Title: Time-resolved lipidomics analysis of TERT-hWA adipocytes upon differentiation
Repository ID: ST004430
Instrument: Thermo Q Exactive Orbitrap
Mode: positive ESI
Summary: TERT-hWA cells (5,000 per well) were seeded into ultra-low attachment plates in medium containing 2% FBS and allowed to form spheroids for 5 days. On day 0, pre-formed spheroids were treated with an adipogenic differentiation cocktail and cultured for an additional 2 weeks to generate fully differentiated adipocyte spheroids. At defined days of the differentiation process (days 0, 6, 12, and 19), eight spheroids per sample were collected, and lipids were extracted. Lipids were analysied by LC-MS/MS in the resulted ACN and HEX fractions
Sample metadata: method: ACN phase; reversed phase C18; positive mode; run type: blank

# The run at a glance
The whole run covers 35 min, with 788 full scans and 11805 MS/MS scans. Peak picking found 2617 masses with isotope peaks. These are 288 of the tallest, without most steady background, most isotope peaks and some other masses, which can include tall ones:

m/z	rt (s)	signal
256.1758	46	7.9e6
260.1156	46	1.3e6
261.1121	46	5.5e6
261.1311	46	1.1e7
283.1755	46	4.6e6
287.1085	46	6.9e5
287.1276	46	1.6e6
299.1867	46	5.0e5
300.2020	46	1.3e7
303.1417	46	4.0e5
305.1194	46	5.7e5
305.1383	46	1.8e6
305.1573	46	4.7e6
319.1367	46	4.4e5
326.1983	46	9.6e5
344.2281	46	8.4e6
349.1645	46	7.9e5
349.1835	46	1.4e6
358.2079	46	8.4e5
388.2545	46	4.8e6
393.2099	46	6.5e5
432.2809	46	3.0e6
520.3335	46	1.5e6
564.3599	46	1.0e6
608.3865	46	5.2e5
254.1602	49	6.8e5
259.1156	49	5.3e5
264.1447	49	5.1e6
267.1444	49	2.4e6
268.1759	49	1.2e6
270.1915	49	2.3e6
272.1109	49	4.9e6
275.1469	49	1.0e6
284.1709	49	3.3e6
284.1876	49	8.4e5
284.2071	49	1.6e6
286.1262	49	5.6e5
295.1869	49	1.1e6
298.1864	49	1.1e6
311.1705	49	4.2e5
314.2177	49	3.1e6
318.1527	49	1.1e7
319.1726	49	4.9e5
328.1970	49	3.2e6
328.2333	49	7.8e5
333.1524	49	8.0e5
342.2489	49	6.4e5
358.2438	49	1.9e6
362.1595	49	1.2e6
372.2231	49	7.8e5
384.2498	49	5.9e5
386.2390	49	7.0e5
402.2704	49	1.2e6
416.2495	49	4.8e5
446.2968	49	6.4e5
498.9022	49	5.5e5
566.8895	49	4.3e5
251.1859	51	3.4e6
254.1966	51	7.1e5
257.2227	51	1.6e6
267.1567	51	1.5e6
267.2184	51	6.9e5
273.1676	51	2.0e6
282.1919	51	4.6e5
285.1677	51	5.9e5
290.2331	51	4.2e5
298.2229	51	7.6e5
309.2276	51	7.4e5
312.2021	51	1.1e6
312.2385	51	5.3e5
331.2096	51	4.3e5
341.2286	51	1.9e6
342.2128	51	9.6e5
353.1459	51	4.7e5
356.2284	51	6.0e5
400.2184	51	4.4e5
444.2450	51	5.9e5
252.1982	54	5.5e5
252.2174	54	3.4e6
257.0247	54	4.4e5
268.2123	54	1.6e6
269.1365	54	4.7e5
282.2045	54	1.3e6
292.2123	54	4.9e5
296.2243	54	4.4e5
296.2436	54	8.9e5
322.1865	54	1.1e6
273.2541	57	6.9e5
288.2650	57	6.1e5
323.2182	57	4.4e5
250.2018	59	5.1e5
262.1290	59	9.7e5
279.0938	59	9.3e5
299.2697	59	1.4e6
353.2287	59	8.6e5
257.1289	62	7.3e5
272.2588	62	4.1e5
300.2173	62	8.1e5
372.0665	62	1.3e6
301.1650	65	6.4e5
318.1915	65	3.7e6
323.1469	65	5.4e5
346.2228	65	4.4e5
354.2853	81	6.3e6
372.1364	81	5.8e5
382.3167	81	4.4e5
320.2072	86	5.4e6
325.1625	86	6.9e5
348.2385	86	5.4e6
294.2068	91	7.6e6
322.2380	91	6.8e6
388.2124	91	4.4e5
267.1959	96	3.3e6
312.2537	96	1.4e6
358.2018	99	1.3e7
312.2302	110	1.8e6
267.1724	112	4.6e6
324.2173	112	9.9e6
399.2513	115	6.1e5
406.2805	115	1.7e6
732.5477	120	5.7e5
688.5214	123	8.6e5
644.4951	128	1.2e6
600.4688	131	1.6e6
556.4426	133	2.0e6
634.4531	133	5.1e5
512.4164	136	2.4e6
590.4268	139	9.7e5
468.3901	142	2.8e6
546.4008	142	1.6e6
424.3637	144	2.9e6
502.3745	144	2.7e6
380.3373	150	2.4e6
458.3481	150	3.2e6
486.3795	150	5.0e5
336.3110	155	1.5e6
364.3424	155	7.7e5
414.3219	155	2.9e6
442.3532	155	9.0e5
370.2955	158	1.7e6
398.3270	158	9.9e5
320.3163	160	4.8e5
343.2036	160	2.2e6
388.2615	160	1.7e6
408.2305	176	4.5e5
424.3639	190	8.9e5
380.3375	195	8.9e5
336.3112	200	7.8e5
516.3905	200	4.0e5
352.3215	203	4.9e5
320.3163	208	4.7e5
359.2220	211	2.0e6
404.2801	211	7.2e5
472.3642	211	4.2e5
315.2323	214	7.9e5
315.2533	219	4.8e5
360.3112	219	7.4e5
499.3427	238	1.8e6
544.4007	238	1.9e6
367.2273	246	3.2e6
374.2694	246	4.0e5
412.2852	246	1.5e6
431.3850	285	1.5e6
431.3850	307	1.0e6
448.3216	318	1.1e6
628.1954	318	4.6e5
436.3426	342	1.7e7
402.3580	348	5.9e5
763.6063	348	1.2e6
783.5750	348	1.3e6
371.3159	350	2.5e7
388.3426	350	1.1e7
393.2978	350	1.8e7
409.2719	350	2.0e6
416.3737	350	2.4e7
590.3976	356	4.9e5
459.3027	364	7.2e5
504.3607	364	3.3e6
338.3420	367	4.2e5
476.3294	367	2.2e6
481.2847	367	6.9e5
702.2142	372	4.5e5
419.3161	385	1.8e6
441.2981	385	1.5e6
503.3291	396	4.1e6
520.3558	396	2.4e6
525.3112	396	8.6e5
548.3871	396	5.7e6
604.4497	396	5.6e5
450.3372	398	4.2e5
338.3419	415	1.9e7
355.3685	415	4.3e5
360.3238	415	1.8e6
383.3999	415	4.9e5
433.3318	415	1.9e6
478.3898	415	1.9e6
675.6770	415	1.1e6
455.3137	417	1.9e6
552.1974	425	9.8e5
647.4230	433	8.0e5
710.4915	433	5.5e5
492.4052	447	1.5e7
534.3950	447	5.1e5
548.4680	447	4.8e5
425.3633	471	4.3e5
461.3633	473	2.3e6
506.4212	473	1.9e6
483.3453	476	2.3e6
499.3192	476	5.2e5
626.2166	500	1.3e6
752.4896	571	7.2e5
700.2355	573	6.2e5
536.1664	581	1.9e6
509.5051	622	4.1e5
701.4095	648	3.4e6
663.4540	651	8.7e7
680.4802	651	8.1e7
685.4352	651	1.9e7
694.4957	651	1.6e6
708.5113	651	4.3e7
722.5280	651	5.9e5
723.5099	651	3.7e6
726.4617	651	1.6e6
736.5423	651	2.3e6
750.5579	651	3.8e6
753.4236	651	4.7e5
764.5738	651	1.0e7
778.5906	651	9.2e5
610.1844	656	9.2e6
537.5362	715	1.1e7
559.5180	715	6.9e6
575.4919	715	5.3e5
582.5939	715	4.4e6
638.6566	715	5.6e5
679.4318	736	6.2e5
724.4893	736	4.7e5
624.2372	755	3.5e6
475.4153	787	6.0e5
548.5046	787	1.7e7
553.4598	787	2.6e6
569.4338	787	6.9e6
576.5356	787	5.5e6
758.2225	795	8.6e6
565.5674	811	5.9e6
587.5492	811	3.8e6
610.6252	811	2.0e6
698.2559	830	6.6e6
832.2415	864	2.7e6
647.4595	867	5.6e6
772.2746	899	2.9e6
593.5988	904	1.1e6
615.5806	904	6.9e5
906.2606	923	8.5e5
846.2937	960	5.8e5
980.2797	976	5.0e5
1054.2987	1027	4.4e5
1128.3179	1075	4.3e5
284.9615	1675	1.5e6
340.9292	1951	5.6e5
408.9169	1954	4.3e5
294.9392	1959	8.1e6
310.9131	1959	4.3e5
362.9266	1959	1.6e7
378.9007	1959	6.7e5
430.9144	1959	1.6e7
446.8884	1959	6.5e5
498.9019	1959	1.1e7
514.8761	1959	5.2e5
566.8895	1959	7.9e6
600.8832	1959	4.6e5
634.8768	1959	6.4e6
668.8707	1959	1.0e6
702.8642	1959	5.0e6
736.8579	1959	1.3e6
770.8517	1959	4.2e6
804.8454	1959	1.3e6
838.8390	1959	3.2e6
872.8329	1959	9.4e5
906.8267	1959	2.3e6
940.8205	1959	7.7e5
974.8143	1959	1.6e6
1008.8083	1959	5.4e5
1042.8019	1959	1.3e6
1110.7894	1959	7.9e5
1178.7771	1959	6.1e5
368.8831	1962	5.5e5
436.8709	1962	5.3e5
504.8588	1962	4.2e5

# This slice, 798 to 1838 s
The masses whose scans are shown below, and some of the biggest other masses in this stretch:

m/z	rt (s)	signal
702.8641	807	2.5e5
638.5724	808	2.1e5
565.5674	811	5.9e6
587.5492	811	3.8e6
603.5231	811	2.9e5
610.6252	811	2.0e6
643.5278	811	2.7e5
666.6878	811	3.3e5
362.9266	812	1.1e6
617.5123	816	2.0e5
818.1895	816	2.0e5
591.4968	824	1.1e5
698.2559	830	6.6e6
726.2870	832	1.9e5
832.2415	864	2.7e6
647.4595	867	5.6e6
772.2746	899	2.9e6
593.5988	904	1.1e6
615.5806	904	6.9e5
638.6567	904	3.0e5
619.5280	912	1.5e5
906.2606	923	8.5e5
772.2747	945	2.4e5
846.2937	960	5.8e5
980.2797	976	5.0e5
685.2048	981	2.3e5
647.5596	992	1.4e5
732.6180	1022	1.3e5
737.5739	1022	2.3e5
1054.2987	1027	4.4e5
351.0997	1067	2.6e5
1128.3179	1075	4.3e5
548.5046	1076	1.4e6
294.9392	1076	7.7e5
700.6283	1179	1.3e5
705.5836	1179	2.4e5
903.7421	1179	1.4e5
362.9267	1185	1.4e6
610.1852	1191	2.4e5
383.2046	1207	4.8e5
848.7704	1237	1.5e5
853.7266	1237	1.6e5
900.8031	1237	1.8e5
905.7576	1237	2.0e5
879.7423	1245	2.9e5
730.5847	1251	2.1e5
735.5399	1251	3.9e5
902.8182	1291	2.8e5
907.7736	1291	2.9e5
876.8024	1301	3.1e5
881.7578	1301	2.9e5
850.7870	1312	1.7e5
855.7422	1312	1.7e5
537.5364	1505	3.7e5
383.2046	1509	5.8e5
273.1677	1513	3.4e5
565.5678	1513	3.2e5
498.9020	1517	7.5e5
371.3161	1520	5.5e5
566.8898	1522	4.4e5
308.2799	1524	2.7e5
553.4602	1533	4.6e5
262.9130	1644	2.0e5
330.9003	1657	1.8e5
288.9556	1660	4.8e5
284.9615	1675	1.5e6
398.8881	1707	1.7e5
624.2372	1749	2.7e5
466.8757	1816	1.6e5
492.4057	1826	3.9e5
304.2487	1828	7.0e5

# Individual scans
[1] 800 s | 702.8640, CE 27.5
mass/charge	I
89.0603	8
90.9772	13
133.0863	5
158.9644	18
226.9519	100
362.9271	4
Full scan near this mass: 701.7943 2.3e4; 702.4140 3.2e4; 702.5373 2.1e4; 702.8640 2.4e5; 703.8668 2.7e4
Low-mass fragments fit 133.0863 C6H13O3+, 89.0603 C4H9O2+.

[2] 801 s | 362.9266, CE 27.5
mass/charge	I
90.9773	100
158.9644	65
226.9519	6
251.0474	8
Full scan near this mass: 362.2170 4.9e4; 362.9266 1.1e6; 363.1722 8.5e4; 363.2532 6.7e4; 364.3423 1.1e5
Likely salt cluster ion.

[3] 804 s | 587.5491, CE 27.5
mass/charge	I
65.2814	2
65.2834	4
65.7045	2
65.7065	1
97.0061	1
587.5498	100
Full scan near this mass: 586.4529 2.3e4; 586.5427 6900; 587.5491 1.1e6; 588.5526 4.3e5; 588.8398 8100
Ion formula probably C36H72N2NaO2+. This ion alone may not settle the call.

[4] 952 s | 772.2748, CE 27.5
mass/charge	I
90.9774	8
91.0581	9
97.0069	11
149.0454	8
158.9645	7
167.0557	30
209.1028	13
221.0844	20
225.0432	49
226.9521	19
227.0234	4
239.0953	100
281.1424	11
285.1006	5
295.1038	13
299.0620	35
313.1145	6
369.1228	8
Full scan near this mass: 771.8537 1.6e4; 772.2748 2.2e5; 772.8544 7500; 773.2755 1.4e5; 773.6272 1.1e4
Likely siloxane background ion.

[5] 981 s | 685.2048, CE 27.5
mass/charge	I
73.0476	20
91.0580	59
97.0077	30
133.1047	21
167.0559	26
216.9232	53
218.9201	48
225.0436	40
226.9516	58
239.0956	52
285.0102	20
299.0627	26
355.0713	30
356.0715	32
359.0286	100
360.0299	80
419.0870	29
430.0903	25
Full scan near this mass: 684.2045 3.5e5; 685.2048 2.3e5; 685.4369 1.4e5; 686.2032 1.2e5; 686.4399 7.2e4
No confident match or formula.

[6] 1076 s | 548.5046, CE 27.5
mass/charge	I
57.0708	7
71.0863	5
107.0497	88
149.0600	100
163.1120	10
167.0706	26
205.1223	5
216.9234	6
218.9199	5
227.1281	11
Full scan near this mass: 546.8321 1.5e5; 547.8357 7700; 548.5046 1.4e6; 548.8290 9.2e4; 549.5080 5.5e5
[M+NH4]+ of C35H62O3; probably Irganox 1076, CCCCCCCCCCCCCCCCCCOC(=O)CCc1cc(C(C)(C)C)c(O)c(C(C)(C)C)c1 or a near isomer.
Peaks:
205.1223 C13H17O2+
167.0706 C9H11O3+
163.1120 C11H15O+
149.0600 C9H9O2+
107.0497 C7H7O+
71.0863 C5H11+
57.0708 C4H9+

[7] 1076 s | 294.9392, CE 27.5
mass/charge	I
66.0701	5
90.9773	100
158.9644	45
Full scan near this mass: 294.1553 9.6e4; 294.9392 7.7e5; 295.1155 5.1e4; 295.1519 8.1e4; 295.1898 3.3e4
Likely salt cluster ion.

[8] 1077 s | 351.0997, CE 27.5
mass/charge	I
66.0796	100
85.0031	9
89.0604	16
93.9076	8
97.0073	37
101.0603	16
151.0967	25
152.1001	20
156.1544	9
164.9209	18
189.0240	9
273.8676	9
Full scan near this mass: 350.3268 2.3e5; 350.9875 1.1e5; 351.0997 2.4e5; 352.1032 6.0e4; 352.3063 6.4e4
Ion formula C19H20KO4+; adduct and structure open. This ion alone may not settle the call. Much of the strong signal is not assigned to this ion. The spectrum may be mixed.

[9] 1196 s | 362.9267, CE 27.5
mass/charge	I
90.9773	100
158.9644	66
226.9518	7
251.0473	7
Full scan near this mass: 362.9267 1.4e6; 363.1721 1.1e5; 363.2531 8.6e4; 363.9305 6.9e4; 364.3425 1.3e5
Likely salt cluster ion.

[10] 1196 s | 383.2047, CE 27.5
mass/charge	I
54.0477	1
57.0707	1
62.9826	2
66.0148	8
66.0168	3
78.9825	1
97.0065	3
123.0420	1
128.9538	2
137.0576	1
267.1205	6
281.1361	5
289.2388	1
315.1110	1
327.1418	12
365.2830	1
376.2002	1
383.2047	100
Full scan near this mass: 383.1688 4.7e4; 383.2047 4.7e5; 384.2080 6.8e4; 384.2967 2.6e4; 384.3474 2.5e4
Likely Tributyl citrate, CCCCOC(=O)CC(O)(CC(=O)OCCCC)C(=O)OCCCC (C18H32O7, [M+Na]+). A better scan would help confirm this.
Peaks:
383.2047 precursor
327.1418 C14H24NaO7+ (loss of C4H8)
281.1361 C13H22NaO5+ (loss of C5H10O2)
267.1205 C12H20NaO5+ (loss of C6H12O2)
137.0576 C6H10NaO2+
123.0420 C5H8NaO2+
57.0707 C4H9+ from *CCCC
Chance of each structure for C18H32O7 [M+Na]+:
Tributyl citrate, CCCCOC(=O)CC(O)(CC(=O)OCCCC)C(=O)OCCCC, p=79%
tris(2-methylpropyl) 2-hydroxypropane-1,2,3-tricarboxylate, CC(C)COC(=O)CC(O)(CC(=O)OCC(C)C)C(=O)OCC(C)C, p=6%
none of these, p=15%

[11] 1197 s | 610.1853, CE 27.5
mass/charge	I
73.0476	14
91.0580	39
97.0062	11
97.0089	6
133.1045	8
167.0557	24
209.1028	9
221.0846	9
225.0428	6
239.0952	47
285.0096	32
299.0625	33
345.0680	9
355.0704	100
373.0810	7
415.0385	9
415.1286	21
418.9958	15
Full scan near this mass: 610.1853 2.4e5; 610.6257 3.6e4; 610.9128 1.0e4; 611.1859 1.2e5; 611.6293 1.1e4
Likely siloxane background ion.

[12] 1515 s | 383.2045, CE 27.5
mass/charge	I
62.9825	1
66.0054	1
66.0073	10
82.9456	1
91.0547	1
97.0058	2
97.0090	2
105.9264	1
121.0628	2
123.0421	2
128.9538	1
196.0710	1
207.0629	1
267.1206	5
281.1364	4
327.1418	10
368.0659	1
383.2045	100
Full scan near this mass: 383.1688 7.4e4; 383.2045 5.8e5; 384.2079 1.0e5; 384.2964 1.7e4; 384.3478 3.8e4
[M+Na]+ of C18H32O7; probably Tributyl citrate, CCCCOC(=O)CC(O)(CC(=O)OCCCC)C(=O)OCCCC or a near isomer.
Peaks:
383.2045 precursor
327.1418 C14H24NaO7+ (loss of C4H8)
281.1364 C13H22NaO5+ (loss of C5H10O2)
267.1206 C12H20NaO5+ (loss of C6H12O2)
207.0629 C9H12NaO4+ (loss of C9H20O3)
123.0421 C5H8NaO2+
121.0628 C6H10NaO+
91.0547 C7H7+
Chance of each structure for C18H32O7 [M+Na]+:
Tributyl citrate, CCCCOC(=O)CC(O)(CC(=O)OCCCC)C(=O)OCCCC, p=22%
tris(2-methylpropyl) 2-hydroxypropane-1,2,3-tricarboxylate, CC(C)COC(=O)CC(O)(CC(=O)OCC(C)C)C(=O)OCC(C)C, p=13%
dibutyl 2-(1-butylperoxyethenyl)-2-hydroxybutanedioate, C=C(OOCCCC)C(O)(CC(=O)OCCCC)C(=O)OCCCC, p=4%
none of these, p=61%

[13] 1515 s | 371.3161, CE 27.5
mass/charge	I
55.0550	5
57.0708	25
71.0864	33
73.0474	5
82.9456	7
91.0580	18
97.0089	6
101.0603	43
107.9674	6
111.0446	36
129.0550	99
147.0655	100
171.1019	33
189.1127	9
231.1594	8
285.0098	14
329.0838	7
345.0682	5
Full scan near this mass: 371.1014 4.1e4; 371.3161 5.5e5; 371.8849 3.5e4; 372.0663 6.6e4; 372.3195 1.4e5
Likely Di(2-ethylhexyl) adipate, CCCCC(CC)COC(=O)CCCCC(=O)OCC(CC)CCCC (C22H42O4, [M+H]+). Likely class: Fatty Acyls.
Peaks:
231.1594 C12H23O4+ (loss of C10H20)
189.1127 C9H17O4+ (loss of C13H26)
171.1019 C9H15O3+
147.0655 C6H11O4+
129.0550 C6H9O3+
111.0446 C6H7O2+
101.0603 C5H9O2+
71.0864 C5H11+
57.0708 C4H9+ from *CCCC
55.0550 C4H7+
Chance of each structure for C22H42O4 [M+H]+:
Di(2-ethylhexyl) adipate, CCCCC(CC)COC(=O)CCCCC(=O)OCC(CC)CCCC, p=85%
none of these, p=15%

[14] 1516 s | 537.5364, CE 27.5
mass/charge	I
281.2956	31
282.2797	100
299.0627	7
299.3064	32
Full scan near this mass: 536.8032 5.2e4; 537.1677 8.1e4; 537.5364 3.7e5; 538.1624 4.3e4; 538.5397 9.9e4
[M+H]+ of C34H68N2O2; probably N-[2-(hexadecanoylamino)ethyl]hexadecanamide, CCCCCCCCCCCCCCCC(=O)NCCNC(=O)CCCCCCCCCCCCCCC or a near isomer.
Peaks:
299.3064 C18H39N2O+
282.2797 C18H36NO+
281.2956 C18H37N2+

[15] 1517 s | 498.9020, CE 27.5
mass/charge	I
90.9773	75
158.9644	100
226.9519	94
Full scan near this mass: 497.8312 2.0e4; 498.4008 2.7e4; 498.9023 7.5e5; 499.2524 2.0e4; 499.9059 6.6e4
Likely salt cluster ion.

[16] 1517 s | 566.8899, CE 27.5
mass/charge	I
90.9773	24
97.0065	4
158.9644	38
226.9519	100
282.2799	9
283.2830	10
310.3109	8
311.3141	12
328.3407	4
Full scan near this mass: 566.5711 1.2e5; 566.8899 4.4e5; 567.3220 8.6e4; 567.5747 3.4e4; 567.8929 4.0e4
Likely salt cluster ion.

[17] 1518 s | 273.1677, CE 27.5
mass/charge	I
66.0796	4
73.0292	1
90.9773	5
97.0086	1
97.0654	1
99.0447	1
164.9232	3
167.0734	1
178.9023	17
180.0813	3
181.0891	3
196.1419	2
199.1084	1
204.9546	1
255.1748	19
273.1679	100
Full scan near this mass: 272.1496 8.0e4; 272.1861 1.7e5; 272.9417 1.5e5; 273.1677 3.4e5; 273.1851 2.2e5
Ion formula C12H26NaO5+; adduct and structure open. This ion alone may not settle the call. The spectrum may be mixed.

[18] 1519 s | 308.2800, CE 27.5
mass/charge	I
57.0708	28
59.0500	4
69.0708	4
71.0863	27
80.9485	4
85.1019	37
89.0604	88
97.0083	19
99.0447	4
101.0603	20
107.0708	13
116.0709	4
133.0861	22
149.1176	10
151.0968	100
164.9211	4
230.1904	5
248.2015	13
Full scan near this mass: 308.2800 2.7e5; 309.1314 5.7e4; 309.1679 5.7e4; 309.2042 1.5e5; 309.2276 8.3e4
[M+NH4]+ of C16H34O4; a weak lead is 2-[2-(2-decoxyethoxy)ethoxy]ethanol, CCCCCCCCCCOCCOCCOCCO or something close to it.
Peaks:
151.0968 C6H15O4+ (loss of C10H23N)
149.1176 C7H17O3+ (loss of C9H21NO)
107.0708 C4H11O3+
101.0603 C5H9O2+
99.0447 C5H7O2+
85.1019 C6H13+
71.0863 C5H11+
69.0708 C5H9+
59.0500 C3H7O+
57.0708 C4H9+
Chance of each structure for C16H34O4 [M+NH4]+:
2-[2-(2-decoxyethoxy)ethoxy]ethanol, CCCCCCCCCCOCCOCCOCCO, p=39%
2-[2-(2-decan-2-yloxyethoxy)ethoxy]ethanol, CCCCCCCCC(C)OCCOCCOCCO, p=18%
none of these, p=43%

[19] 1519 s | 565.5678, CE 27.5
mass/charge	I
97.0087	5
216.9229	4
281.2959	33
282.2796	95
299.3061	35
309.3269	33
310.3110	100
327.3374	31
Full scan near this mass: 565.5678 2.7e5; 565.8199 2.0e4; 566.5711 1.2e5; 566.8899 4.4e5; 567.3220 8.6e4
[M+H]+ of C36H72N2O2; probably N-[2-(hexadecanoylamino)ethyl]octadecanamide, CCCCCCCCCCCCCCCCCC(=O)NCCNC(=O)CCCCCCCCCCCCCCC or a near isomer.
Peaks:
327.3374 C20H43N2O+
310.3110 C20H40NO+
309.3269 C20H41N2+
299.3061 C18H39N2O+
282.2796 C18H36NO+
281.2959 C18H37N2+

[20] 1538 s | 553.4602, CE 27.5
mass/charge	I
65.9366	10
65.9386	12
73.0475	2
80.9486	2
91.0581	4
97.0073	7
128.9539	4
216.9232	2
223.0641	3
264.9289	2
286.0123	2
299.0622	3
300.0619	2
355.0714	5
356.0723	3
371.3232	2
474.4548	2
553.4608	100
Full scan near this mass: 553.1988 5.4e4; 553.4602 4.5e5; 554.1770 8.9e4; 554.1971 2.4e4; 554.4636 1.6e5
Ion formula C35H62NaO3+; adduct and structure open. This ion alone may not settle the call.

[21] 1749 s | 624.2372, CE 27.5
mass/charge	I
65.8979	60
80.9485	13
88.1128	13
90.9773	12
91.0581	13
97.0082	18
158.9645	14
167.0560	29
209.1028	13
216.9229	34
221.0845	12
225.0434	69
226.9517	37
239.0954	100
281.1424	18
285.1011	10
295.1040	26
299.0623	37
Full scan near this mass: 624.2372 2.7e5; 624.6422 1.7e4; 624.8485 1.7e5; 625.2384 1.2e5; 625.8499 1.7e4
Likely siloxane background ion.

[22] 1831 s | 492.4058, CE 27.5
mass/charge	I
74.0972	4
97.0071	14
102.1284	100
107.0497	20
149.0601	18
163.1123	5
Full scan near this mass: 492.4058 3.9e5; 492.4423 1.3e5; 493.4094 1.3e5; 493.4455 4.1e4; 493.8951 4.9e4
Ion formula probably C30H54NO4+.
Peaks:
163.1123 C11H15O+
149.0601 C9H9O2+
107.0497 C7H7O+

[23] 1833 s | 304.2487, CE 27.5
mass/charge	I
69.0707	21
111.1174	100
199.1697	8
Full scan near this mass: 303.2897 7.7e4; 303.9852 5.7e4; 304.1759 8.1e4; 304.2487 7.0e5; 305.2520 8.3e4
Likely 2,2,4-Trimethyl-1,3-pentadienol diisobutyrate, CC(C)C(=O)OCC(C)(C)C(OC(=O)C(C)C)C(C)C (C16H30O4, [M+NH4]+).
Peaks:
199.1697 C12H23O2+ (loss of C4H11NO2)
111.1174 C8H15+ (loss of C8H19NO4)
69.0707 C5H9+
Chance of each structure for C16H30O4 [M+NH4]+:
2,2,4-Trimethyl-1,3-pentadienol diisobutyrate, CC(C)C(=O)OCC(C)(C)C(OC(=O)C(C)C)C(C)C, p=88%
(3-butanoyloxy-2,2,4-trimethylpentyl) butanoate, CCCC(=O)OCC(C)(C)C(OC(=O)CCC)C(C)C, p=4%
none of these, p=8%

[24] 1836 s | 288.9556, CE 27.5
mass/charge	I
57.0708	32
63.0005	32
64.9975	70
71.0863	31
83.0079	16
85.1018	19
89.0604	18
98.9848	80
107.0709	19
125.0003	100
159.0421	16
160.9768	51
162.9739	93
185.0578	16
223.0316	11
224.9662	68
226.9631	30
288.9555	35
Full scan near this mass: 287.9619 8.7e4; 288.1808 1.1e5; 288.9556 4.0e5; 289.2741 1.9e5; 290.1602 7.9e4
Low-mass fragments fit 85.1018 C6H13+. The spectrum may be mixed.

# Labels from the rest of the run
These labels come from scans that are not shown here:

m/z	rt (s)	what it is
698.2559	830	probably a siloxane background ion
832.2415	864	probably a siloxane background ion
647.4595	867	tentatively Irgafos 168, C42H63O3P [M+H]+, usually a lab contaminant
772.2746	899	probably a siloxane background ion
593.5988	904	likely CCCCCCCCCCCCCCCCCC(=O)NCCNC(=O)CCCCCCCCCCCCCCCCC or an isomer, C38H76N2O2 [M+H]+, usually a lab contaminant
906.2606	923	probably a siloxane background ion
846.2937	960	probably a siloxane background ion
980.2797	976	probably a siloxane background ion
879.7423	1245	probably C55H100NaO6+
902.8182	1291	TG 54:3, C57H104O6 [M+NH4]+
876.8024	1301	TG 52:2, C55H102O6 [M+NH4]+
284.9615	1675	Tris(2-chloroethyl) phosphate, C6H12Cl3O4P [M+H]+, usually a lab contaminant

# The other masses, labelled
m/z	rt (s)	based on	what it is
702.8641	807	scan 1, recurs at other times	not assigned (perhaps background, or a peak's tail)
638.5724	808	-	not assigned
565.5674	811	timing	probably [M+H]+ of the molecule that gives 587.5492 (tentatively C36H72N2O2)
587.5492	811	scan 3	tentatively C36H72N2NaO2+, which with 565.5674 and 603.5231 fits [M+Na]+ of C36H72N2O2
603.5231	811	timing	probably [M+K]+ of the molecule that gives 587.5492 (tentatively C36H72N2O2)
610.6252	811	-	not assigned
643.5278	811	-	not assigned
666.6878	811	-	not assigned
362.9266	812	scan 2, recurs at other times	probably a salt cluster ion (perhaps background, or a peak's tail)
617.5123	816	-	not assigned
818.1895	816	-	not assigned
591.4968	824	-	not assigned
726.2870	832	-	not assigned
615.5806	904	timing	probably [M+Na]+ of the molecule that gives 593.5988 (C38H76N2O2), usually a lab contaminant
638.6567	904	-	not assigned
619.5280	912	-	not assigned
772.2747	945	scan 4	probably a siloxane background ion
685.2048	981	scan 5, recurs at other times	not assigned (perhaps background, or a peak's tail)
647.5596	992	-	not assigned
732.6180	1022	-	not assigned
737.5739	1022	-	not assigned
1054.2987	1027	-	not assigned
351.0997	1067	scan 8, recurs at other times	probably C19H20KO4+ (the spectrum may be mixed) (perhaps background, or a peak's tail)
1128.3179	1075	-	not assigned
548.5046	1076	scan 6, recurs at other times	likely Irganox 1076 or an isomer, C35H62O3 [M+NH4]+, usually a lab contaminant (perhaps background, or a peak's tail)
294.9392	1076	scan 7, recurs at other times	probably a salt cluster ion (perhaps background, or a peak's tail)
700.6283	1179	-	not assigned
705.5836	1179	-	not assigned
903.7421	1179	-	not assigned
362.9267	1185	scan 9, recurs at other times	probably a salt cluster ion (perhaps background, or a peak's tail)
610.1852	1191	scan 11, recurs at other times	probably a siloxane background ion (perhaps background, or a peak's tail)
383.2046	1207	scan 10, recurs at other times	likely Tributyl citrate, C18H32O7 [M+Na]+, usually a lab contaminant (perhaps background, or a peak's tail)
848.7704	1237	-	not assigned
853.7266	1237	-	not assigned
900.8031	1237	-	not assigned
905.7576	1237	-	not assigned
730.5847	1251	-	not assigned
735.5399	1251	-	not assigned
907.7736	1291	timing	probably [M+Na]+ of the molecule that gives 902.8182 (TG 54:3)
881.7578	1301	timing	probably [M+Na]+ of the molecule that gives 876.8024 (TG 52:2)
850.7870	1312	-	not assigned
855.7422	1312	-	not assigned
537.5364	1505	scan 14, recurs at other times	likely N-[2-(hexadecanoylamino)ethyl]hexadecanamide or an isomer, C34H68N2O2 [M+H]+, usually a lab contaminant (perhaps background, or a peak's tail)
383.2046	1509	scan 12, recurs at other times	likely Tributyl citrate or an isomer, C18H32O7 [M+Na]+, usually a lab contaminant (perhaps background, or a peak's tail)
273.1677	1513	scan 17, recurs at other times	probably C12H26NaO5+ (the spectrum may be mixed) (perhaps background, or a peak's tail)
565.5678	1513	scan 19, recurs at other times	likely N-[2-(hexadecanoylamino)ethyl]octadecanamide or an isomer, C36H72N2O2 [M+H]+, usually a lab contaminant (perhaps background, or a peak's tail)
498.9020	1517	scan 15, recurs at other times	probably a salt cluster ion (perhaps background, or a peak's tail)
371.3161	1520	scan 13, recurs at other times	likely Di(2-ethylhexyl) adipate, C22H42O4 [M+H]+, usually a lab contaminant (perhaps background, or a peak's tail)
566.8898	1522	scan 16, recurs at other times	probably a salt cluster ion (perhaps background, or a peak's tail)
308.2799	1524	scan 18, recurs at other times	tentatively 2-[2-(2-decoxyethoxy)ethoxy]ethanol or an isomer, C16H34O4 [M+NH4]+, usually a lab contaminant (perhaps background, or a peak's tail)
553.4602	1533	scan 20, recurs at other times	probably C35H62NaO3+ (perhaps background, or a peak's tail)
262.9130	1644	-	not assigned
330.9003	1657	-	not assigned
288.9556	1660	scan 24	not assigned
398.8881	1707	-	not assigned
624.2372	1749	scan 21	probably a siloxane background ion
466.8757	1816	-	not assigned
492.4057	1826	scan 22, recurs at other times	tentatively C30H54NO4+ (perhaps background, or a peak's tail)
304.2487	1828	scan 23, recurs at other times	likely 2,2,4-Trimethyl-1,3-pentadienol diisobutyrate, C16H30O4 [M+NH4]+, usually a lab contaminant (perhaps background, or a peak's tail)

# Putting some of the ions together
- At 811 s, 3 masses probably come from one molecule, C36H72N2O2: 587.5492 [M+Na]+, 565.5674 [M+H]+ and 603.5231 [M+K]+.
- At 904 s, 2 masses probably come from one molecule, likely CCCCCCCCCCCCCCCCCC(=O)NCCNC(=O)CCCCCCCCCCCCCCCCC or an isomer (C38H76N2O2), usually a lab contaminant: 593.5988 [M+H]+ and 615.5806 [M+Na]+.
- At 1291 s, 2 masses probably come from one molecule, TG 54:3 (C57H104O6): 902.8182 [M+NH4]+ and 907.7736 [M+Na]+.
- At 1301 s, 2 masses probably come from one molecule, TG 52:2 (C55H102O6): 876.8024 [M+NH4]+ and 881.7578 [M+Na]+.